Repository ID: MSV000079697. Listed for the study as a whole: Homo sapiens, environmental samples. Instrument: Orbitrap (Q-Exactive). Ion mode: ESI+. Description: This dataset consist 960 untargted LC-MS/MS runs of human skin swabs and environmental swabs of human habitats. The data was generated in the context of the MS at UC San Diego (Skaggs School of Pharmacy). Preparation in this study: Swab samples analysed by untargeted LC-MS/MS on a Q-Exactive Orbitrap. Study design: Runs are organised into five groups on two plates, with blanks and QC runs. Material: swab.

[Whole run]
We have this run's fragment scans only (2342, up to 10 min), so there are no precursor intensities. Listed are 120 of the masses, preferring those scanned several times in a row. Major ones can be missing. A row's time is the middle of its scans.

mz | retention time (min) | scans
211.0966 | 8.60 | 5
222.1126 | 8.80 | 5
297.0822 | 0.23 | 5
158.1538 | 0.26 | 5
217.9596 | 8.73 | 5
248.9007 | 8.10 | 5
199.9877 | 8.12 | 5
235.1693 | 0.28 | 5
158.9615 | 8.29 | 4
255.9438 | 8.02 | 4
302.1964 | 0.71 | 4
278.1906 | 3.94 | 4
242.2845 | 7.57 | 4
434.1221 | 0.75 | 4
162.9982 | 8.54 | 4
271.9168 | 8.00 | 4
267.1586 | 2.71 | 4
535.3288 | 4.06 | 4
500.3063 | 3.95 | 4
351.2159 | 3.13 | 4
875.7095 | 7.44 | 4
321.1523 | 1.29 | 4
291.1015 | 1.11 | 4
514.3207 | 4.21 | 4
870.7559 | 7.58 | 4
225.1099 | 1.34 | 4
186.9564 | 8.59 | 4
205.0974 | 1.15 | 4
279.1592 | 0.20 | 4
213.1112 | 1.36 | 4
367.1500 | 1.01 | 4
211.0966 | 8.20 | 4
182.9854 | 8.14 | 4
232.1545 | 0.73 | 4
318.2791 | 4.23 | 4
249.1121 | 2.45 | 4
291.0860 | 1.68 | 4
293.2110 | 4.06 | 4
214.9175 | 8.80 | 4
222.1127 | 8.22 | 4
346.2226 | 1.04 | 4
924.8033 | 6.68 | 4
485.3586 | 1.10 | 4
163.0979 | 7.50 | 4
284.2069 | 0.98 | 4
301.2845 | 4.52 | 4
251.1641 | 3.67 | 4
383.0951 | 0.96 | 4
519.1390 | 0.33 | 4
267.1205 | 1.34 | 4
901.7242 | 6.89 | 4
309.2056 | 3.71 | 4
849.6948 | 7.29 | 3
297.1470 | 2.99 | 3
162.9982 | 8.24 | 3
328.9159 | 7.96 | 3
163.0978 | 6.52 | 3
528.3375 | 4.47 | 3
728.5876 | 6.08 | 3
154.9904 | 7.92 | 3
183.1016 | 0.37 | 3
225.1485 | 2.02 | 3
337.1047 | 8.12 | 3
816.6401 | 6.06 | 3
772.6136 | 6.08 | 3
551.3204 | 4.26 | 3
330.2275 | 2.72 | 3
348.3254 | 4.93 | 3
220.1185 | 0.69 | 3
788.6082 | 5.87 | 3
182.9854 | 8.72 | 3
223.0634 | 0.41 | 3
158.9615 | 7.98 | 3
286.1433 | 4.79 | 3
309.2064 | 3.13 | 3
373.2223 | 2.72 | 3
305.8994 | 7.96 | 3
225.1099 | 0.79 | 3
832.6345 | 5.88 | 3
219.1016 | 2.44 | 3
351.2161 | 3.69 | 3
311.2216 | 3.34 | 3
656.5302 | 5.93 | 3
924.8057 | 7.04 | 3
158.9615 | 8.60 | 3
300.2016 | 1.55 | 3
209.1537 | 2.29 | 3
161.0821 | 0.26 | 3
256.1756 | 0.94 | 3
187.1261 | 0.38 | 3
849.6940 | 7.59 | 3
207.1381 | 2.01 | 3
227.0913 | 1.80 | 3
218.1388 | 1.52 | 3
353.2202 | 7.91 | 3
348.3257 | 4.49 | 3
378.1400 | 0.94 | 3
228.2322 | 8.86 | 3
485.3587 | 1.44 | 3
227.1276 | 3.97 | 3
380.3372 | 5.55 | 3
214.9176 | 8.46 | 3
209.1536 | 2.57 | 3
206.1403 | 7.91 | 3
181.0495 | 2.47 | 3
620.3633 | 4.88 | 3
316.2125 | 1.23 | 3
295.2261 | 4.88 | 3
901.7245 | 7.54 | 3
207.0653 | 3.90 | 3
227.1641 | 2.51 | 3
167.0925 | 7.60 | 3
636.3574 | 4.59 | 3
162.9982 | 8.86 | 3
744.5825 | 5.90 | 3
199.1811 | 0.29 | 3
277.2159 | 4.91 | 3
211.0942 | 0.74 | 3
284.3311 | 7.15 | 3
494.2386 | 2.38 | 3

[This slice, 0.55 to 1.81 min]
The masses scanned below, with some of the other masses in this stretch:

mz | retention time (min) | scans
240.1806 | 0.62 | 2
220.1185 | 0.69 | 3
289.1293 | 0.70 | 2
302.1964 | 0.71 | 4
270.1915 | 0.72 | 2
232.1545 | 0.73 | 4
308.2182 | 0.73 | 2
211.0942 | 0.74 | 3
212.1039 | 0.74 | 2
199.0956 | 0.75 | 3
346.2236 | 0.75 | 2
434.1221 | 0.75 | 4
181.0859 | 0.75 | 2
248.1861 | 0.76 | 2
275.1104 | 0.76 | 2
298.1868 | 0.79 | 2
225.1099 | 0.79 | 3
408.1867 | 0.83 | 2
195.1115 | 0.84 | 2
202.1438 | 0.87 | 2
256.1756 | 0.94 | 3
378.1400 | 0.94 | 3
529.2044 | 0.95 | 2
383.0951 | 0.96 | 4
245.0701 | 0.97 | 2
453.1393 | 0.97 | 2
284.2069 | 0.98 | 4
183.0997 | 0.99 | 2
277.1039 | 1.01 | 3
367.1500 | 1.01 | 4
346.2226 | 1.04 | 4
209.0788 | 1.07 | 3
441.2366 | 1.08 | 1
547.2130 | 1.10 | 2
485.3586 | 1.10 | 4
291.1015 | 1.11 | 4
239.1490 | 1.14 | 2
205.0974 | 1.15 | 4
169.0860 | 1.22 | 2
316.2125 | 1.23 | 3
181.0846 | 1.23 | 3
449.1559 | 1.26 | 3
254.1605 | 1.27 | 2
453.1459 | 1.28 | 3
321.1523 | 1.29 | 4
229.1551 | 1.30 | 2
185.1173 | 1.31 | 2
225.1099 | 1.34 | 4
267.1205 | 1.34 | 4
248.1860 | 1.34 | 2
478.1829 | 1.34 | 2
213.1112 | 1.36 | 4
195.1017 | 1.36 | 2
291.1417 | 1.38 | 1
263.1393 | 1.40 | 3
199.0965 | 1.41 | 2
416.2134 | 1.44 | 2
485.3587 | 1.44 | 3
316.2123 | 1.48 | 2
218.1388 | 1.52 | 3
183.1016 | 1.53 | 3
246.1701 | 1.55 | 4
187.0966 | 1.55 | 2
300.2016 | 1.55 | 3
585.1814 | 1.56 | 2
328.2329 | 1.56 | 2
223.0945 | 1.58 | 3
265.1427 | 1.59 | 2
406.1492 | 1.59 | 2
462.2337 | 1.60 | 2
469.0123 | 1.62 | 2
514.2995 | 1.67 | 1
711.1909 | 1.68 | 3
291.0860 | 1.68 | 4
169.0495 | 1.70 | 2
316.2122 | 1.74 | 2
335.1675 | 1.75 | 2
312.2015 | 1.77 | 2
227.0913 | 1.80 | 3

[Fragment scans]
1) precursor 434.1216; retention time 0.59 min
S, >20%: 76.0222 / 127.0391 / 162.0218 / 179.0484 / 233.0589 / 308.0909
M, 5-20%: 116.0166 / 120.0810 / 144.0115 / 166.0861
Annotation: Ion C16H24N3O9S+, likely [M+H]+ of C16H23N3O9S; structure open. (p = 0.86).
Peak assignments: 76.0222: C2H6NS+ | 116.0166: C4H6NOS+ | 120.0810: C8H10N+ | 127.0391: C6H7O3+ | 144.0115: C5H6NO2S+ | 162.0218: C5H8NO3S+ | 166.0861: C9H12NO2+ | 179.0484: C5H11N2O3S+ | 308.0909: C10H18N3O6S+

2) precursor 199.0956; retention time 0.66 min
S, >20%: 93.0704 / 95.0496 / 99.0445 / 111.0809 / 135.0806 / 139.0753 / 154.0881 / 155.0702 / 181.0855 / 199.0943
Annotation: Losses from the precursor: H2O to 181.0855, C2H4O2 to 139.0753, CH2O2 + H2O to 135.0806. Low-mass fragments fit 111.0809 C7H11O+, 99.0445 C5H7O2+, 95.0496 C6H7O+, 93.0704 C7H9+.

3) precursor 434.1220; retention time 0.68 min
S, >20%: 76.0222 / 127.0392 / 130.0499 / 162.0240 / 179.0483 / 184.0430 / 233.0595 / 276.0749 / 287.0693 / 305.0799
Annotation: Ion C16H24N3O9S+, likely [M+H]+ of C16H23N3O9S; structure open. (p = 0.83). Class: Carboxylic acids and derivatives.
Peak assignments: 76.0222: C2H6NS+ | 127.0392: C6H7O3+ | 130.0499: C5H8NO3+ | 162.0240: C8H6N2S+• | 179.0483: C5H11N2O3S+ | 184.0430: C8H10NO2S+ | 276.0749: C7H18NO8S+ | 287.0693: C11H15N2O5S+ | 305.0799: C11H17N2O6S+

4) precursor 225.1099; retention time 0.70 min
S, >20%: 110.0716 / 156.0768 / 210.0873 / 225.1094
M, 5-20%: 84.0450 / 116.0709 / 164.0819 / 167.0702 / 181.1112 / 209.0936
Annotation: Low-mass fragments fit 156.0768 C6H10N3O2+, 116.0709 C5H10NO2+.

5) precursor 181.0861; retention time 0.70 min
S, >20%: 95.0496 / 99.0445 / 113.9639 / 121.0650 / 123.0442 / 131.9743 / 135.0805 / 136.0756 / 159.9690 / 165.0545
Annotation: Tentative composition C10H13O3+. (p = 0.67).
Peak assignments: 95.0496: C6H7O+ (C4H6O2 lost) | 99.0445: C5H7O2+ (C5H6O lost) | 121.0650: C8H9O+ (C2H4O2 lost) | 123.0442: C7H7O2+ (C3H6O lost) | 135.0805: C9H11O+ (CH2O2 lost) | 165.0545: C9H9O3+ (CH4 lost)

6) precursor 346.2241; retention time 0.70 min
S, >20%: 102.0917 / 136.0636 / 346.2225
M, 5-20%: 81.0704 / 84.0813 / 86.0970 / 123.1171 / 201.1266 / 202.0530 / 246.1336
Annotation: Ion C17H32NO6+, likely [M+H]+ of C17H31NO6; structure open. A better scan would help confirm this. (p = 0.89).
Candidates for C17H31NO6 [M+H]+, with the chance of each: 13% CC1(C)CC(O)CC(C)(C)N1CCOC(=O)CCC(=O)OCCO (in silico) | 4% COC(=O)CC(OCCN1C(C)(C)CC(O)CC1(C)C)C(=O)OC | 83% other
Peak assignments: 81.0704: C6H9+ | 84.0813: C5H10N+ | 86.0970: C5H12N+ | 102.0917: C5H12NO+ | 123.1171: C9H15+ | 201.1266: C14H17O+ | 246.1336: C11H20NO5+ | 346.2225: C17H32NO6+ precursor

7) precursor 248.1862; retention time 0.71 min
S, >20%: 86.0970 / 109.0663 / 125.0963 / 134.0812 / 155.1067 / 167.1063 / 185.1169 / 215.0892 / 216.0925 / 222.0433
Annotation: Tentative composition C12H26NO4+. A better scan would help confirm this.

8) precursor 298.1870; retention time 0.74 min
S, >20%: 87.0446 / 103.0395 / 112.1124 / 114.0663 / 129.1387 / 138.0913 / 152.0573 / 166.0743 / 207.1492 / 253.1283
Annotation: The ion is C12H28NO7+. A better scan would help confirm this.

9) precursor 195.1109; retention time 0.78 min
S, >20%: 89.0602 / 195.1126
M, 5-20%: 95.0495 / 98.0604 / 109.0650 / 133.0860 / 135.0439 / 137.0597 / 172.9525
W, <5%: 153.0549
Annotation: Ion C10H15N2O2+, likely [M+H]+ of C10H14N2O2; structure open. (p = 0.71).
Peak assignments: 95.0495: C6H7O+ | 98.0604: C5H8NO+ (C5H7NO lost) | 109.0650: C7H9O+ (C3H6N2O lost) | 135.0439: C8H7O2+ (C2H8N2 lost) | 137.0597: C8H9O2+ (C2H6N2 lost) | 195.1126: C10H15N2O2+ precursor

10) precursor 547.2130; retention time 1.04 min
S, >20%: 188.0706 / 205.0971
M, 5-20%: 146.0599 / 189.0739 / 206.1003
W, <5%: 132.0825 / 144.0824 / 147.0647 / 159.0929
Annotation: Tentative composition C23H35N2O13+. This ion alone may not settle the call. (p = 0.77).
Peak assignments: 146.0599: C9H8NO+ | 188.0706: C11H10NO2+ | 205.0971: C11H13N2O2+

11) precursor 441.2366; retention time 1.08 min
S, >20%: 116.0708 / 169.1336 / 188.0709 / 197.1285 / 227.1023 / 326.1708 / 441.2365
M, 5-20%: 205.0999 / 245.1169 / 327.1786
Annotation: Ion C20H33N4O7+, likely [M+H]+ of C20H32N4O7; structure open. (p = 0.96).
Candidates for C20H32N4O7 [M+H]+, with the chance of each: 22% CC(C)C(NC(=O)C1CCCN1)C(=O)NC(CCC(=O)O)C(=O)N1CCCC1C(=O)O (in silico) | 78% other
Peak assignments: 116.0708: C5H10NO2+ | 169.1336: C9H17N2O+ | 188.0709: C11H10NO2+ | 197.1285: C10H17N2O2+ | 227.1023: C10H15N2O4+ | 245.1169: C15H17O3+ | 326.1708: C15H24N3O5+ | 327.1786: C15H25N3O5+• | 441.2365: C20H33N4O7+ precursor

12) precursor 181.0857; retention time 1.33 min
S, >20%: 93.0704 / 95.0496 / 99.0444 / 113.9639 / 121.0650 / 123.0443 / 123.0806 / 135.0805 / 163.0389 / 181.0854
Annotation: Tentative composition C10H13O3+. (p = 0.88).
Peak assignments: 93.0704: C7H9+ (C3H4O3 lost) | 95.0496: C6H7O+ (C4H6O2 lost) | 99.0444: C5H7O2+ (C5H6O lost) | 121.0650: C8H9O+ (C2H4O2 lost) | 123.0443: C7H7O2+ (C3H6O lost) | 123.0806: C8H11O+ (C2H2O2 lost) | 135.0805: C9H11O+ (CH2O2 lost) | 181.0854: C10H13O3+ precursor

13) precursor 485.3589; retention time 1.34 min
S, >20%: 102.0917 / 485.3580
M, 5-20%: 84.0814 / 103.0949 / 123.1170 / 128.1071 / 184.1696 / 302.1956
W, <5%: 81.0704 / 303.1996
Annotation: Likely CC1(C)CC(OC(=O)CCC(=O)OC2CC(C)(C)N(CCO)C(C)(C)C2)CC(C)(C)N1CCO (C26H48N2O6, [M+H]+). (p = 0.72).
Candidates for C26H48N2O6 [M+H]+, with the chance of each: 72% CC1(C)CC(OC(=O)CCC(=O)OC2CC(C)(C)N(CCO)C(C)(C)C2)CC(C)(C)N1CCO | 4% CCON1C(C)(C)CC(OC(=O)CCC(=O)OC2CC(C)(C)N(OCC)C(C)(C)C2)CC1(C)C | 24% other
Peak assignments: 84.0814: C5H10N+ tetrahydropyridinium (piperidine type) | 102.0917: C5H12NO+ | 123.1170: C9H15+ | 128.1071: C7H14NO+ | 184.1696: C11H22NO+ (*C1CC(C)(C)N(CCO)C(C)(C)C1) | 302.1956: C15H28NO5+ (*OC(=O)CCC(=O)OC1CC(C)(C)N(CCO)C(C)(C)C1) | 485.3580: C26H49N2O6+ precursor

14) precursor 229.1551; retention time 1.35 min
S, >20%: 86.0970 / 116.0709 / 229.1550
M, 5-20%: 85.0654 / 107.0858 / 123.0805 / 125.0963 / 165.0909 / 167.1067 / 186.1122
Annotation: [M+H]+ of C11H20N2O3; a weak lead is Leucylproline, CC(C)CC(N)C(=O)N1CCCC1C(=O)O or something close to it. (p = 0.55). Class: Carboxylic acids and derivatives.
Candidates for C11H20N2O3 [M+H]+, with the chance of each: 29% Leucylproline, CC(C)CC(N)C(=O)N1CCCC1C(=O)O | 8% H-Ile-Pro-OH, CCC(C)C(N)C(=O)N1CCCC1C(=O)O | 63% other
Peak assignments: 85.0654: C5H9O+ | 86.0970: C5H12N+ | 107.0858: C8H11+ | 116.0709: C5H10NO2+ | 123.0805: C8H11O+ | 125.0963: C8H13O+ | 165.0909: C10H13O2+ | 167.1067: C10H15O2+ (CH6N2O lost) | 186.1122: C9H16NO3+ (C2H5N lost) | 229.1550: C11H21N2O3+ precursor

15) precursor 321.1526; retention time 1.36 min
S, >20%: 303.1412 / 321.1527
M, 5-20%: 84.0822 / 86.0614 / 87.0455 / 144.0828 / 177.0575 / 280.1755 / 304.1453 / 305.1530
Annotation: Tentative formulas, best first: C18H25O3S+ 0.10.

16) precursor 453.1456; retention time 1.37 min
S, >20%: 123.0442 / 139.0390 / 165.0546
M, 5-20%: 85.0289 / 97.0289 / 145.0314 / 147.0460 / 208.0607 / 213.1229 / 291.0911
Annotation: Low-mass fragments fit 97.0289 C5H5O2+, 85.0289 C4H5O2+.

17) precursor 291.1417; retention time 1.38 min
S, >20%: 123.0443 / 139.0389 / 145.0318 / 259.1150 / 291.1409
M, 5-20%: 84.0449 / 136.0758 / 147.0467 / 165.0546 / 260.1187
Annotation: Tentative composition C11H24NaO7+. This ion alone may not settle the call. (p = 0.61).
Peak assignments: 123.0443: C7H7O2+ | 139.0389: C7H7O3+ | 259.1150: C10H20NaO6+ (CH4O lost) | 291.1409: C11H24NaO7+ precursor

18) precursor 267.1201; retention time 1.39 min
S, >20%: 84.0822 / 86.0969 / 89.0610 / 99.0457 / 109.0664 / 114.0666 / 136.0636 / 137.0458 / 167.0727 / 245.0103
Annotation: Unassigned.

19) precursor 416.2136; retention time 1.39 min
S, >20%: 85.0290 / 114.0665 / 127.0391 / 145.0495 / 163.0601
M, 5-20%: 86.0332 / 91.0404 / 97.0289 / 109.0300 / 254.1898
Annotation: The ion is C16H34NO11+. (p = 1.00).
Peak assignments: 85.0290: C4H5O2+ | 97.0289: C5H5O2+ | 127.0391: C6H7O3+ | 145.0495: C6H9O4+ | 163.0601: C6H11O5+

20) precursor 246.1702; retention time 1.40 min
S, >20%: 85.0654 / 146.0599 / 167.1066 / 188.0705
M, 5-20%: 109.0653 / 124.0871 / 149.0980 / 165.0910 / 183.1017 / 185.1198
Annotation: Tentative composition C12H24NO4+. Some main peaks are unassigned, so the spectrum may be mixed.

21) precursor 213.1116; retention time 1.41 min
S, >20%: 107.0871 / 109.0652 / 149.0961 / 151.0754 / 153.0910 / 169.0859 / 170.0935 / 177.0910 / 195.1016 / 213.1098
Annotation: The ion is C11H17O4+. A better scan would help confirm this. (p = 0.98).
Peak assignments: 109.0652: C7H9O+ | 149.0961: C10H13O+ (CH2O2 + H2O lost) | 151.0754: C9H11O2+ (C2H6O2 lost) | 153.0910: C9H13O2+ (C2H4O2 lost) | 169.0859: C9H13O3+ (C2H4O lost) | 177.0910: C11H13O2+ (2 H2O lost) | 195.1016: C11H15O3+ (H2O lost)

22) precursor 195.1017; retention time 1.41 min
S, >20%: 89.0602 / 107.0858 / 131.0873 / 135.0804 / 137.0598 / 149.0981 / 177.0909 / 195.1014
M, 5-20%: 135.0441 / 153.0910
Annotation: Ion C11H15O3+, likely [M+H]+ of C11H14O3; structure open. (p = 0.97).
Peak assignments: 107.0858: C8H11+ (C3H4O3 lost) | 135.0441: C8H7O2+ (C3H8O lost) | 135.0804: C9H11O+ (C2H4O2 lost) | 137.0598: C8H9O2+ (C3H6O lost) | 153.0910: C9H13O2+ (C2H2O lost) | 177.0909: C11H13O2+ (H2O lost) | 195.1014: C11H15O3+ precursor

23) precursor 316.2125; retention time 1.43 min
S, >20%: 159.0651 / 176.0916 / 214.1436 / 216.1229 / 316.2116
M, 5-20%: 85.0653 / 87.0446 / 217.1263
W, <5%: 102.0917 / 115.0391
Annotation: Tentative composition C16H30NO5+. (p = 0.56).
Candidates for C16H29NO5 [M+H]+, with the chance of each: 18% COC(=O)CCC(=O)OCCN1C(C)(C)CC(O)CC1(C)C | 7% C=C(CC(=O)OC)OOCCN1C(C)(C)CC(O)CC1(C)C | 4% CC1(C)CC(O)CC(C)(C)N1CCOC(=O)CCCC(=O)O (in silico) | 71% other
Peak assignments: 85.0653: C5H9O+ | 87.0446: C4H7O2+ | 102.0917: C5H12NO+ | 115.0391: C5H7O3+ | 159.0651: C7H11O4+ | 176.0916: C7H14NO4+ | 214.1436: C11H20NO3+ | 216.1229: C10H18NO4+ | 316.2116: C16H30NO5+ precursor

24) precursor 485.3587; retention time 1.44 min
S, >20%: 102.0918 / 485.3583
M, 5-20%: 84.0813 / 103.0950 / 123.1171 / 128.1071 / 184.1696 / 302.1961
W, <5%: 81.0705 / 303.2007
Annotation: Likely CC1(C)CC(OC(=O)CCC(=O)OC2CC(C)(C)N(CCO)C(C)(C)C2)CC(C)(C)N1CCO (C26H48N2O6, [M+H]+). (p = 0.72). Class: Piperidines.
Candidates for C26H48N2O6 [M+H]+, with the chance of each: 72% CC1(C)CC(OC(=O)CCC(=O)OC2CC(C)(C)N(CCO)C(C)(C)C2)CC(C)(C)N1CCO | 4% CCON1C(C)(C)CC(OC(=O)CCC(=O)OC2CC(C)(C)N(OCC)C(C)(C)C2)CC1(C)C | 24% other
Peak assignments: 84.0813: C5H10N+ tetrahydropyridinium (piperidine type) | 102.0918: C5H12NO+ | 123.1171: C9H15+ | 128.1071: C7H14NO+ | 184.1696: C11H22NO+ (*C1CC(C)(C)N(CCO)C(C)(C)C1) | 302.1961: C15H28NO5+ (*OC(=O)CCC(=O)OC1CC(C)(C)N(CCO)C(C)(C)C1) | 485.3583: C26H49N2O6+ precursor

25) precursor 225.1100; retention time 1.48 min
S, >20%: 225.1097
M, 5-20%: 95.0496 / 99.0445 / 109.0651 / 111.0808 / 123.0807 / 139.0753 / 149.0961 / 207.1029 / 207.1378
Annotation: Low-mass fragments fit 111.0808 C7H11O+, 99.0445 C5H7O2+.

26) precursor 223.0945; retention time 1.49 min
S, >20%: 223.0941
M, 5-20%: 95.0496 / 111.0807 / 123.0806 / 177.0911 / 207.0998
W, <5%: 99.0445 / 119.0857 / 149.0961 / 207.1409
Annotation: Tentative composition C10H16NaO4+. (p = 0.69).
Peak assignments: 95.0496: C6H7O+ | 99.0445: C5H7O2+ | 111.0807: C7H11O+ | 119.0857: C9H11+ | 123.0806: C8H11O+ | 149.0961: C10H13O+ | 223.0941: C10H16NaO4+ precursor

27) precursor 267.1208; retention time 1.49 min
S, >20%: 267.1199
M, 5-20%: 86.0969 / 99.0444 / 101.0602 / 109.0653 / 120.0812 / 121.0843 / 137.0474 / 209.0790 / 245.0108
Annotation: Low-mass fragments fit 120.0812 C8H10N+, 109.0653 C7H9O+, 101.0602 C5H9O2+, 99.0444 C5H7O2+, 86.0969 C5H12N+. Possible markers: 120.0812 (phenylalanine immonium), 86.0969 (leucine or isoleucine immonium).

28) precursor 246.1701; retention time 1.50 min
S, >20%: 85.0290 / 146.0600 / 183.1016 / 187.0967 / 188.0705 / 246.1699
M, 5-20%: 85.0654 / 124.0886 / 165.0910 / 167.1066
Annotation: Tentative composition C12H24NO4+. (p = 0.90).
Peak assignments: 85.0290: C4H5O2+ | 85.0654: C5H9O+ | 165.0910: C10H13O2+ | 167.1066: C10H15O2+ | 183.1016: C10H15O3+ | 187.0967: C9H15O4+ (C3H9N lost) | 246.1699: C12H24NO4+ precursor

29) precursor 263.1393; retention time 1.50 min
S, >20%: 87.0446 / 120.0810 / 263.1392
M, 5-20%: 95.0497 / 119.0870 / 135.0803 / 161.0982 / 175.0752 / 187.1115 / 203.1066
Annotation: Ion C14H19N2O3+, likely [M+H]+ of C14H18N2O3; structure open. (p = 0.92). Class: Carboxylic acids and derivatives. A better scan would help confirm this.
Peak assignments: 87.0446: C4H7O2+ | 95.0497: C6H7O+ | 120.0810: C8H10N+ | 135.0803: C9H11O+ | 175.0752: C11H11O2+ (C3H8N2O lost) | 187.1115: C13H15O+ (CH4N2O2 lost) | 203.1066: C13H15O2+ (CH4N2O lost) | 263.1392: C14H19N2O3+ precursor

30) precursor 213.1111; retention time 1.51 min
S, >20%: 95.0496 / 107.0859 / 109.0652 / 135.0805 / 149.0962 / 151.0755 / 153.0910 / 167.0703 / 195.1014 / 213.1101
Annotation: Losses from the precursor: H2O to 195.1014, C2H6O to 167.0703, C2H4O2 to 153.0910, CH2O2 + H2O to 149.0962. Tentative formulas, best first: C11H17O4+ 0.87. If C11H17O4+: assigned product ions: 195.1014 C11H15O3+, 167.0703 C9H11O3+, 153.0910 C9H13O2+, 151.0755 C9H11O2+, 149.0962 C10H13O+, 135.0805 C9H11O+, 109.0652 C7H9O+, 107.0859 C8H11+, 95.0496 C6H7O+.

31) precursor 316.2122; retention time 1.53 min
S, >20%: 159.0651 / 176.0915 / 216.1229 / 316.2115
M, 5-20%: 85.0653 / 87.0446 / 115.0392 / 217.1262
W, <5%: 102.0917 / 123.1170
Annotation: [M+H]+ of C16H29NO5; best candidate, uncertain: COC(=O)CCC(=O)OCCN1C(C)(C)CC(O)CC1(C)C. (p = 0.64).
Candidates for C16H29NO5 [M+H]+, with the chance of each: 64% COC(=O)CCC(=O)OCCN1C(C)(C)CC(O)CC1(C)C | 6% C=C(CC(=O)OC)OOCCN1C(C)(C)CC(O)CC1(C)C | 3% COC(=O)CCC(=O)OCCN1C(C)(C)CCC(O)C1(C)C | 27% other
Peak assignments: 85.0653: C5H9O+ | 87.0446: C4H7O2+ | 102.0917: C5H12NO+ | 115.0392: C5H7O3+ | 123.1170: C9H15+ | 159.0651: C7H11O4+ | 176.0915: C7H14NO4+ | 216.1229: C10H18NO4+ | 316.2115: C16H30NO5+ precursor

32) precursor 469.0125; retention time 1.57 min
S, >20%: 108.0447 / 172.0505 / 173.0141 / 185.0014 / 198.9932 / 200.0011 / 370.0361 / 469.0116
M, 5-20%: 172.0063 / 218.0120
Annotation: [M+H]+ of C16H12N4O9S2; best candidate, uncertain: O=C(O)c1[nH]n(-c2ccc(S(=O)(=O)O)cc2)c(=O)c1N=Nc1ccc(S(=O)(=O)O)cc1. (p = 0.63).
Peak assignments: 108.0447: C6H6NO+ | 172.0063: C6H6NO3S+ | 172.0505: C9H6N3O+ | 173.0141: C6H7NO3S+• | 185.0014: C6H5N2O3S+ | 198.9932: C5H3N4O3S+ | 200.0011: C7H6NO4S+ | 218.0120: C7H8NO5S+ | 370.0361: C13H12N3O8S+ (C3HNOS lost) | 469.0116: C16H13N4O9S2+ precursor

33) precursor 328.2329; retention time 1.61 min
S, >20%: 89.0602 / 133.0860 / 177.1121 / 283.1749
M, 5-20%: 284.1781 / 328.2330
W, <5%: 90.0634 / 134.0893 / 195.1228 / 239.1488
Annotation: [M+NH4]+ of C14H30O7; best candidate, uncertain: CCOCCOCCOCCOCCOCCOCCO. (p = 0.62).
Candidates for C14H30O7 [M+NH4]+, with the chance of each: 62% CCOCCOCCOCCOCCOCCOCCO | 38% other
Peak assignments: 89.0602: C4H9O2+ | 177.1121: C8H17O4+ | 195.1228: C8H19O5+ | 239.1488: C10H23O6+ (C4H11NO lost) | 283.1749: C12H27O7+ (C2H7N lost) | 328.2330: C14H34NO7+ precursor

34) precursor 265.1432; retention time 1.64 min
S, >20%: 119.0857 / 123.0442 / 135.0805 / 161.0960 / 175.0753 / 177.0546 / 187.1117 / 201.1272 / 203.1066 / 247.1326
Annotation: Losses from the precursor: H2O to 247.1326, CH2O2 + H2O to 201.1272, C6H10O4 to 119.0857. Low-mass fragments fit 123.0442 C7H7O2+, 119.0857 C9H11+.

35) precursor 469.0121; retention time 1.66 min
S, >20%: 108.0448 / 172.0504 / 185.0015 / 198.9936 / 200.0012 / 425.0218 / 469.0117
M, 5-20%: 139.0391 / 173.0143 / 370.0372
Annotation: [M+H]+ of C16H12N4O9S2; best candidate, uncertain: O=C(O)c1[nH]n(-c2ccc(S(=O)(=O)O)cc2)c(=O)c1N=Nc1ccc(S(=O)(=O)O)cc1. (p = 0.63).
Peak assignments: 108.0448: C6H6NO+ | 139.0391: C7H7O3+ | 172.0504: C9H6N3O+ | 173.0143: C6H7NO3S+• | 185.0015: C6H5N2O3S+ | 198.9936: C7H5NO4S+• | 200.0012: C7H6NO4S+ | 370.0372: C16H10N4O5S+• | 425.0218: C15H13N4O7S2+ (CO2 lost) | 469.0117: C16H13N4O9S2+ precursor

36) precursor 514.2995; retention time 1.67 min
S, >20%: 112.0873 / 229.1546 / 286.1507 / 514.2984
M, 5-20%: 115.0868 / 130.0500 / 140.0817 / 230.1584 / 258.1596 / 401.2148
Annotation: Ion C22H40N7O7+, likely [M+H]+ of C22H39N7O7; structure open. (p = 0.96).
Peak assignments: 112.0873: C5H10N3+ | 115.0868: C5H11N2O+ | 130.0500: C5H8NO3+ | 140.0817: C6H10N3O+ | 229.1546: C11H21N2O3+ | 258.1596: C15H20N3O+ | 286.1507: C11H20N5O4+ | 401.2148: C16H29N6O6+ | 514.2984: C22H40N7O7+ precursor

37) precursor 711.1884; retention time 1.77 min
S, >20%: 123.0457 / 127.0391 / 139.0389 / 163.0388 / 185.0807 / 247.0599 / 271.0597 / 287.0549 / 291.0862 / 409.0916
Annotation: Ion C35H35O16+, likely [M+H]+ of C35H34O16; structure open. (p = 0.97). Class: Flavonoids.
Candidates for C35H34O16 [M+H]+, with the chance of each: 16% Oc1cc(O)c2c(c1)OC(c1ccc(O)c(O)c1)C(OC1OCC(O)C(O)C1O)C2c1c(O)cc(O)c2c1OC(c1ccc(O)c(O)c1)C(O)C2 (in silico) | 6% Oc1cc(O)c2c(c1)OC(c1ccc(O)c(O)c1)C(O)C2c1c(OC2OCC(O)C(O)C2O)cc(O)c2c1OC(c1ccc(O)c(O)c1)C(O)C2 | 78% other
Peak assignments: 127.0391: C6H7O3+ | 139.0389: C7H7O3+ | 163.0388: C9H7O3+ | 185.0807: C9H13O4+ | 247.0599: C13H11O5+ | 271.0597: C15H11O5+ | 287.0549: C15H11O6+ | 291.0862: C15H15O6+ | 409.0916: C22H17O8+

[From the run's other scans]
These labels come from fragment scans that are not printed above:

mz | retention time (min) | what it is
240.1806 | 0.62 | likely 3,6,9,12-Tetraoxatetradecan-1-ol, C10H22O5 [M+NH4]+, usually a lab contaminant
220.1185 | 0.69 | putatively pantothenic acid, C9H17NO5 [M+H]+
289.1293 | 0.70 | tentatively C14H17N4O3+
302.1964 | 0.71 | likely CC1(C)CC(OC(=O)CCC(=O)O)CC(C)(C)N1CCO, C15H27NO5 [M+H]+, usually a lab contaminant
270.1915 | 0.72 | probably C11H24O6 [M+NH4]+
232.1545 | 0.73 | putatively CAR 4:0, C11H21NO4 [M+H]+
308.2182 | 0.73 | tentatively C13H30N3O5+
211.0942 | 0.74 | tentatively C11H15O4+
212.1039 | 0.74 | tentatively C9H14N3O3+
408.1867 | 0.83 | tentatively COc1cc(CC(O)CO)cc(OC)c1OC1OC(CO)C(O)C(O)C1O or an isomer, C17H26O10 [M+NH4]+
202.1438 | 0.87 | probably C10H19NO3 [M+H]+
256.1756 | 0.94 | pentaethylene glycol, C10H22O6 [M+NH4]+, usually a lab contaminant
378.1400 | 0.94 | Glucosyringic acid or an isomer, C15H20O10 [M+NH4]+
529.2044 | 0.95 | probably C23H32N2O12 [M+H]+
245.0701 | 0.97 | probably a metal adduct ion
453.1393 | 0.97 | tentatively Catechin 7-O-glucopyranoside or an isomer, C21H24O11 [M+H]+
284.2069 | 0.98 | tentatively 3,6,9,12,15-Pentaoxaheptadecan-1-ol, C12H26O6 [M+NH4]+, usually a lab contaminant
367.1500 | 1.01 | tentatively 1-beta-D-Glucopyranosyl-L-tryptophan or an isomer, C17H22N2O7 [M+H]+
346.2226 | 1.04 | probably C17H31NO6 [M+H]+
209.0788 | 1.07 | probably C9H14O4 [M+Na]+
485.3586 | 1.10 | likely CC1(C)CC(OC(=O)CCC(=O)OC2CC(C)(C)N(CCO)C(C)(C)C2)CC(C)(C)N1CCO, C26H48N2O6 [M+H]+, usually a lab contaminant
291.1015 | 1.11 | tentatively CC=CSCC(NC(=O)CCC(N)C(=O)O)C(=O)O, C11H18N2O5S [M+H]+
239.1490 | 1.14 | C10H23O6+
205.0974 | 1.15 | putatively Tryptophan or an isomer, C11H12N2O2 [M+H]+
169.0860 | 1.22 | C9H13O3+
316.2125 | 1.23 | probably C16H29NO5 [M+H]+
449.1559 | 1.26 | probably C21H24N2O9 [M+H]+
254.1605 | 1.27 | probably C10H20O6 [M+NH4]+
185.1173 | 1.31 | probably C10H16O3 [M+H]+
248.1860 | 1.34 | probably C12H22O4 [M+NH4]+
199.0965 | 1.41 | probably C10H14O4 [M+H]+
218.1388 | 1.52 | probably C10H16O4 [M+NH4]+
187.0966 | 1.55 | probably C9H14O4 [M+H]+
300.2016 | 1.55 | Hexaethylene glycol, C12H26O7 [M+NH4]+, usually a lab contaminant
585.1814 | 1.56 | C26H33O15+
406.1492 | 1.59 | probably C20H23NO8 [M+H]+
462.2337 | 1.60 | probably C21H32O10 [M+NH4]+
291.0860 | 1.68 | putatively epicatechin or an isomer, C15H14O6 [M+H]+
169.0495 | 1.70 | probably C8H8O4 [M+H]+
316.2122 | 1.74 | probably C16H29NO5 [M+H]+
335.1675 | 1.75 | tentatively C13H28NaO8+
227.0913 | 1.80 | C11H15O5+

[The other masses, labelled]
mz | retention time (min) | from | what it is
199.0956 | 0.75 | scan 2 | unknown
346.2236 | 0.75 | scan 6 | probably C17H31NO6 [M+H]+
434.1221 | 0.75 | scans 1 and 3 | probably C16H23N3O9S [M+H]+
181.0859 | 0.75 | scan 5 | tentatively C10H13O3+
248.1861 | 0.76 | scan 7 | tentatively C12H26NO4+
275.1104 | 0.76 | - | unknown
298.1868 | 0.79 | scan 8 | probably C12H28NO7+
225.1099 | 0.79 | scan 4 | unknown
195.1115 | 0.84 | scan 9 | probably C10H14N2O2 [M+H]+
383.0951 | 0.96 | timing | probably [M+Na]+ of the molecule that gives 378.1400 (Glucosyringic acid or an isomer)
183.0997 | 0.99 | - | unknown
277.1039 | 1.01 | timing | probably [M+K]+ of the molecule that gives 256.1756 (pentaethylene glycol), usually a lab contaminant
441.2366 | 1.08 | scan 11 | probably C20H32N4O7 [M+H]+
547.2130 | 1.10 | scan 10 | tentatively C23H35N2O13+
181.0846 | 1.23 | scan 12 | tentatively C10H13O3+
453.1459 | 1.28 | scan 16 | unknown
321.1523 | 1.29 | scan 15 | unknown
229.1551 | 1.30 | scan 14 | tentatively Leucylproline or an isomer, C11H20N2O3 [M+H]+
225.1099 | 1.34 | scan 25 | unknown
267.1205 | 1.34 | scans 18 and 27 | unknown
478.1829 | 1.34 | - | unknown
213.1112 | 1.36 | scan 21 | probably C11H17O4+
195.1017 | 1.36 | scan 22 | probably C11H14O3 [M+H]+
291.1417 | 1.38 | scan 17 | tentatively C11H24NaO7+
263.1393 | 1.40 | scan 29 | probably C14H18N2O3 [M+H]+
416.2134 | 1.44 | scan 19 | C16H34NO11+
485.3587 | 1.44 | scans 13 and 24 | likely CC1(C)CC(OC(=O)CCC(=O)OC2CC(C)(C)N(CCO)C(C)(C)C2)CC(C)(C)N1CCO, C26H48N2O6 [M+H]+, usually a lab contaminant
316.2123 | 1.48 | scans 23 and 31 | tentatively COC(=O)CCC(=O)OCCN1C(C)(C)CC(O)CC1(C)C, C16H29NO5 [M+H]+, usually a lab contaminant
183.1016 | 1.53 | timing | probably [M+H-H2O]+ of the molecule that gives 218.1388 (C10H16O4)
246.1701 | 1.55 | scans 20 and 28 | tentatively C12H24NO4+ (the spectrum may be mixed)
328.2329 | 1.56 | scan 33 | tentatively CCOCCOCCOCCOCCOCCOCCO, C14H30O7 [M+NH4]+, usually a lab contaminant
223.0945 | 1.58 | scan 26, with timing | probably [M+Na]+ of the molecule that gives 218.1388 (C10H16O4)
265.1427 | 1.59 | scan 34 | unknown
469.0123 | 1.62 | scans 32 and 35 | tentatively O=C(O)c1[nH]n(-c2ccc(S(=O)(=O)O)cc2)c(=O)c1N=Nc1ccc(S(=O)(=O)O)cc1, C16H12N4O9S2 [M+H]+
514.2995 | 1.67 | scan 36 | probably C22H39N7O7 [M+H]+
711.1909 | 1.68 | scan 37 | probably C35H34O16 [M+H]+
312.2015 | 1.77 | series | probably a PEG-type polymer or detergent, in a series 44.026 Da apart in neutral mass

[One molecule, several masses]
- At 0.94 min, 2 masses probably come from one molecule, pentaethylene glycol (C10H22O6), usually a lab contaminant: 256.1756 [M+NH4]+ and 277.1039 [M+K]+.
- At 0.94 min, 2 masses probably come from one molecule, Glucosyringic acid or an isomer (C15H20O10): 378.1400 [M+NH4]+ and 383.0951 [M+Na]+.
- At 1.52 min, 3 masses probably come from one molecule, C10H16O4: 218.1388 [M+NH4]+, 223.0945 [M+Na]+ and 183.1016 [M+H-H2O]+.